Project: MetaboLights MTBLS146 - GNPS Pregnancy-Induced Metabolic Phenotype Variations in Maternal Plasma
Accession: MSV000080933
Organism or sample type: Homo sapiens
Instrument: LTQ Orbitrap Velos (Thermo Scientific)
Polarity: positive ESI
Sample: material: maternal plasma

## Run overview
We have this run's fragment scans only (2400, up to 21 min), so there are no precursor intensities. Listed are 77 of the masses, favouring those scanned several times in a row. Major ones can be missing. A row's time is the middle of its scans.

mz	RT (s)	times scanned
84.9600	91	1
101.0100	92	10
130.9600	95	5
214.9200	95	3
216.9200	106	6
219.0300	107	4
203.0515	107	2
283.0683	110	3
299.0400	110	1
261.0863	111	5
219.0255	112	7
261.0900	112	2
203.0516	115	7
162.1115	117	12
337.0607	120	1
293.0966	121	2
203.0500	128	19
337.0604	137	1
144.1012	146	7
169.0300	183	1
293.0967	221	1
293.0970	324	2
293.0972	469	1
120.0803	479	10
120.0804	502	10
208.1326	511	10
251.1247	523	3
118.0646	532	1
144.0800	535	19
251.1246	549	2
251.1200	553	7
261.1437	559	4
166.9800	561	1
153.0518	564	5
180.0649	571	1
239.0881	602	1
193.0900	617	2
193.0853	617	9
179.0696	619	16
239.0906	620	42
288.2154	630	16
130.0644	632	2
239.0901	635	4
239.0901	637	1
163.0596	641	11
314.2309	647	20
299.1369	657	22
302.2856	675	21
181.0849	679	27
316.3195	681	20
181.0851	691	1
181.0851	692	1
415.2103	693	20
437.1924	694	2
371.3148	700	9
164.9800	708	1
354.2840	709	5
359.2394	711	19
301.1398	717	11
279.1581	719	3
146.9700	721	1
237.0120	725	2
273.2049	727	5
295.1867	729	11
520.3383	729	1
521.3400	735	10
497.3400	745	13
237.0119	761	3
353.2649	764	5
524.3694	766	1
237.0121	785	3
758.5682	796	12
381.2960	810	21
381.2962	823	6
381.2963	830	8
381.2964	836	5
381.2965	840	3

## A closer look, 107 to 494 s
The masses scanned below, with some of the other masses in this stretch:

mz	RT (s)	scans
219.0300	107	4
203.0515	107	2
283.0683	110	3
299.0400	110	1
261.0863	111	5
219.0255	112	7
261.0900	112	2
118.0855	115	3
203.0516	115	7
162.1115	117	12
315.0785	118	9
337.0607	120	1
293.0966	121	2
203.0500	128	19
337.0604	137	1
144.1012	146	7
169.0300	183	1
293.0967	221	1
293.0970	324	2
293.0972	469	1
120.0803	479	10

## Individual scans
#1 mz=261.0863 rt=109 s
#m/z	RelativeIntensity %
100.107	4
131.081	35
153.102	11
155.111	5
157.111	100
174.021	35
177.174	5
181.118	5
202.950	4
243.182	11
[M+Na]+ of C8H18N2O4S, probably 4-(2-Hydroxyethyl)-1-piperazineethanesulfonic acid, O=S(=O)(O)CCN1CCN(CCO)CC1. Class: Diazinanes. This scan alone may not settle the call.
Peak formulas, by exact mass: 181.118 C6H17N2O4+ (loss of C2HNaS) | 174.021 C6H8NO3S+ | 153.102 C8H13N2O+ | 131.081 C5H11N2O2+ (loss of C3H7NaO2S)
Chance of each structure for C8H18N2O4S [M+Na]+: 4-(2-Hydroxyethyl)-1-piperazineethanesulfonic acid, O=S(=O)(O)CCN1CCN(CCO)CC1, p=0.86 | other, p=0.14

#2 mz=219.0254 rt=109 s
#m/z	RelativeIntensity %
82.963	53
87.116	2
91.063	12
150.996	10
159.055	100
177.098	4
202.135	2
Likely inorganic or metal-containing ion. This scan alone may not settle the call.

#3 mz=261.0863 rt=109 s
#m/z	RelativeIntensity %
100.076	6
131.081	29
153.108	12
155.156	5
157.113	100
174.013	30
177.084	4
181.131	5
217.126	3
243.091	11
Ion formula C8H18N2NaO4S+; adduct and structure open. This scan alone may not settle the call. Much of the strong signal is not assigned to this ion.

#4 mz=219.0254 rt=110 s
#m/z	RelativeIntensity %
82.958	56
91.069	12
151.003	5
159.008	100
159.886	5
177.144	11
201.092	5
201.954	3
Likely inorganic or metal-containing ion. This scan alone may not settle the call.

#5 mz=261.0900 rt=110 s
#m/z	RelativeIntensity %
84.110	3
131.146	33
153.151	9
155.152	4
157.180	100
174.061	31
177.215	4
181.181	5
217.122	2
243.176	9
Ion formula C8H18N2NaO4S+; adduct and structure open. This scan alone may not settle the call. Much of the strong signal is not assigned to this ion.

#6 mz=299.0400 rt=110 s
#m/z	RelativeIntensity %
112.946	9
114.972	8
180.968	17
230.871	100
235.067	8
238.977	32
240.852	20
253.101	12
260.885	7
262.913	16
Likely inorganic or metal-containing ion.

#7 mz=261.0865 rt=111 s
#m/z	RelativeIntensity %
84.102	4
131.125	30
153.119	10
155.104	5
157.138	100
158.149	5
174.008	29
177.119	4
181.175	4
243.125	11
Ion formula C8H18N2NaO4S+; adduct and structure open. This scan alone may not settle the call. Much of the strong signal is not assigned to this ion.

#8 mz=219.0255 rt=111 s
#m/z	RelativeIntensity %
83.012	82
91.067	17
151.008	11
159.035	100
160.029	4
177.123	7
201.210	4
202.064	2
Likely inorganic or metal-containing ion. This scan alone may not settle the call.

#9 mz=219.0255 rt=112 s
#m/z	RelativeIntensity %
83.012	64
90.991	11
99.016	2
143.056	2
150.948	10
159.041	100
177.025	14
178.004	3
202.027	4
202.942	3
Likely inorganic or metal-containing ion. This scan alone may not settle the call.

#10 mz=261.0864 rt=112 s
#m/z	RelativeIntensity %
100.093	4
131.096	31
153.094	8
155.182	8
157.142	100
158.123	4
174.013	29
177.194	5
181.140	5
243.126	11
Ion formula C8H18N2NaO4S+; adduct and structure open. This scan alone may not settle the call. Much of the strong signal is not assigned to this ion.

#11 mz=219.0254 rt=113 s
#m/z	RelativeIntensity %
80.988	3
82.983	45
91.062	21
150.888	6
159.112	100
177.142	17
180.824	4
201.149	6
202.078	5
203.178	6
Likely inorganic or metal-containing ion. This scan alone may not settle the call.

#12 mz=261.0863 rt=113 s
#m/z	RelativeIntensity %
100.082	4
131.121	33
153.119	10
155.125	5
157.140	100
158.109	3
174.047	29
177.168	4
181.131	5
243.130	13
Ion formula C8H18N2NaO4S+; adduct and structure open. This scan alone may not settle the call. Much of the strong signal is not assigned to this ion.

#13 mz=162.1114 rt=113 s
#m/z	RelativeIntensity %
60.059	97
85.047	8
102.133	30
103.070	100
Best ion formula, uncertain: C7H16NO3+. This scan alone may not settle the call. Much of the strong signal is not assigned to this ion.

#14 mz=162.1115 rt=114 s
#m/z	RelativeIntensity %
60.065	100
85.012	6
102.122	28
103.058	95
Best ion formula, uncertain: C7H16NO3+. This scan alone may not settle the call. Much of the strong signal is not assigned to this ion.

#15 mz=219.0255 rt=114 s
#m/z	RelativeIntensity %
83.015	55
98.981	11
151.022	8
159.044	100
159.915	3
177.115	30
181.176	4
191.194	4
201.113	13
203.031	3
Likely inorganic or metal-containing ion. This scan alone may not settle the call.

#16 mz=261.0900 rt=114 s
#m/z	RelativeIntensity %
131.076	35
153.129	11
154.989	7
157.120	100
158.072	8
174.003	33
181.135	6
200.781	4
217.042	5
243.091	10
Ion formula C8H18N2NaO4S+; adduct and structure open. This scan alone may not settle the call.

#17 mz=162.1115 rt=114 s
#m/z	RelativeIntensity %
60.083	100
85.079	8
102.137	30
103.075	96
Best ion formula, uncertain: C7H16NO3+. This scan alone may not settle the call. Much of the strong signal is not assigned to this ion.

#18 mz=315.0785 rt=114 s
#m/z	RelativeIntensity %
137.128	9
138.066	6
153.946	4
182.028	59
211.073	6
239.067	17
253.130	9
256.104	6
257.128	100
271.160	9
Best ion formula, uncertain: C10H16N2NaO8+. This scan alone may not settle the call. Much of the strong signal is not assigned to this ion.

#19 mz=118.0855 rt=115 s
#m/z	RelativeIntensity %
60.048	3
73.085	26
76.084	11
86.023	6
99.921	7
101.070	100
Ion formula C5H12NO2+; adduct and structure open. This scan alone may not settle the call. Much of the strong signal is not assigned to this ion.

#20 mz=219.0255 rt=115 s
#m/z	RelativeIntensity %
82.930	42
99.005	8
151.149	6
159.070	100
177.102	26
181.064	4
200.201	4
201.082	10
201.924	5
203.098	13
Likely inorganic or metal-containing ion. This scan alone may not settle the call.

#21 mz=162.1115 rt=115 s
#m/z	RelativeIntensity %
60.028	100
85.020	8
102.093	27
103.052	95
Best ion formula, uncertain: C7H16NO3+. This scan alone may not settle the call. Much of the strong signal is not assigned to this ion.

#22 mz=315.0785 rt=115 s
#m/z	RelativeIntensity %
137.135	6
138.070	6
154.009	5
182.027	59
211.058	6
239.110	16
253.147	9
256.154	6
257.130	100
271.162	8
Best ion formula, uncertain: C10H16N2NaO8+. This scan alone may not settle the call. Much of the strong signal is not assigned to this ion.

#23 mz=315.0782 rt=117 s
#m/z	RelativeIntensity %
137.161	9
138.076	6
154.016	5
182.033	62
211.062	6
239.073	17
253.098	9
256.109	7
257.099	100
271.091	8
Best ion formula, uncertain: C10H16N2NaO8+. This scan alone may not settle the call. Much of the strong signal is not assigned to this ion.

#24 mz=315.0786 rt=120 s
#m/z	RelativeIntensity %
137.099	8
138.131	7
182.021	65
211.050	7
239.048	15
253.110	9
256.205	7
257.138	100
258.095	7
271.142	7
Ion formula C10H16N2NaO8+; adduct and structure open. This scan alone may not settle the call. Much of the strong signal is not assigned to this ion.

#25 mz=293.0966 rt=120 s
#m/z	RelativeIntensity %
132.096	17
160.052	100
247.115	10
Ion formula C10H17N2O8+; adduct and structure open. This scan alone may not settle the call.

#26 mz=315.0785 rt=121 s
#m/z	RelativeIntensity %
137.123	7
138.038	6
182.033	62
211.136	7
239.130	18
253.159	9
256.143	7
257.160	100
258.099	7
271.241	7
Best ion formula, uncertain: C10H16N2NaO8+. This scan alone may not settle the call. Much of the strong signal is not assigned to this ion.

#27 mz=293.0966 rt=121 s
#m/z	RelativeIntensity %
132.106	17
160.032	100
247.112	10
Ion formula C10H17N2O8+; adduct and structure open. This scan alone may not settle the call.

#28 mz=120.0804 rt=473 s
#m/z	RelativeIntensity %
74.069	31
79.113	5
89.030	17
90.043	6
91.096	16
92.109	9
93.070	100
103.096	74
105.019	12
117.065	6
Ion formula C8H10N+; adduct and structure open. This scan alone may not settle the call. Much of the strong signal is not assigned to this ion.

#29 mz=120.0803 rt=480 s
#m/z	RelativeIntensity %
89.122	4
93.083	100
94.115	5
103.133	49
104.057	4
Best ion formula, uncertain: C8H10N+. This scan alone may not settle the call. Much of the strong signal is not assigned to this ion.

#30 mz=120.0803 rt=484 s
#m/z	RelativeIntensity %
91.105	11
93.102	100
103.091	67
Best ion formula, uncertain: C8H10N+. This scan alone may not settle the call. Much of the strong signal is not assigned to this ion.

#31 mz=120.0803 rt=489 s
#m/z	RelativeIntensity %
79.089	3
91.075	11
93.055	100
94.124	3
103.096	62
Best ion formula, uncertain: C8H10N+. This scan alone may not settle the call. Much of the strong signal is not assigned to this ion.

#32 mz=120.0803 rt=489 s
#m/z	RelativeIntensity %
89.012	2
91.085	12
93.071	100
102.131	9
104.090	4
Best ion formula, uncertain: C8H10N+. This scan alone may not settle the call.
Peak formulas, by exact mass: 93.071 C7H9+ (loss of HCN)

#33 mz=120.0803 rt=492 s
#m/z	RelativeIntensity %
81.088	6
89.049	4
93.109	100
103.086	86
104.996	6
Best ion formula, uncertain: C8H10N+. This scan alone may not settle the call. Much of the strong signal is not assigned to this ion.

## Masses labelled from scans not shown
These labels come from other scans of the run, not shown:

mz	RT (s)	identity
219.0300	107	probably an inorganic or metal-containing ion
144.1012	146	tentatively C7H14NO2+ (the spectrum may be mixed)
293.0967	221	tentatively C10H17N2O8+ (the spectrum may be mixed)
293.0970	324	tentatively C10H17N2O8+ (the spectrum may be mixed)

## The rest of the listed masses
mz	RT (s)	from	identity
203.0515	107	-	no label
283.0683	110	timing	probably [M+2Na-H]+ of the molecule that gives 261.0863 (C8H18N2O4S), usually a lab contaminant
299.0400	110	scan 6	probably an inorganic or metal-containing ion
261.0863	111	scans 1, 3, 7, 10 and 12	likely 4-(2-Hydroxyethyl)-1-piperazineethanesulfonic acid, C8H18N2O4S [M+Na]+, usually a lab contaminant
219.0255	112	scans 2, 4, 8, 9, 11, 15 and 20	probably an inorganic or metal-containing ion
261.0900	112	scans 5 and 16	probably C8H18N2NaO4S+ (the spectrum may be mixed)
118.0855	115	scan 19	probably C5H12NO2+ (the spectrum may be mixed)
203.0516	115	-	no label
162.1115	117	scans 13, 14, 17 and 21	tentatively C7H16NO3+ (the spectrum may be mixed)
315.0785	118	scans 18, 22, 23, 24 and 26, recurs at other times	tentatively C10H16N2NaO8+ (the spectrum may be mixed) (perhaps background, or a peak's tail)
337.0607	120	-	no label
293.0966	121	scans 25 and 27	probably C10H17N2O8+
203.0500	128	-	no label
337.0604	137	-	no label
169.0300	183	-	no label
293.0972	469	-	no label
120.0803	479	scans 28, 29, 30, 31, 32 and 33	probably C8H10N+ (the spectrum may be mixed)

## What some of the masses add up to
- At 111 s, 2 masses probably come from one molecule, likely 4-(2-Hydroxyethyl)-1-piperazineethanesulfonic acid (C8H18N2O4S), usually a lab contaminant: 261.0863 [M+Na]+ and 283.0683 [M+2Na-H]+.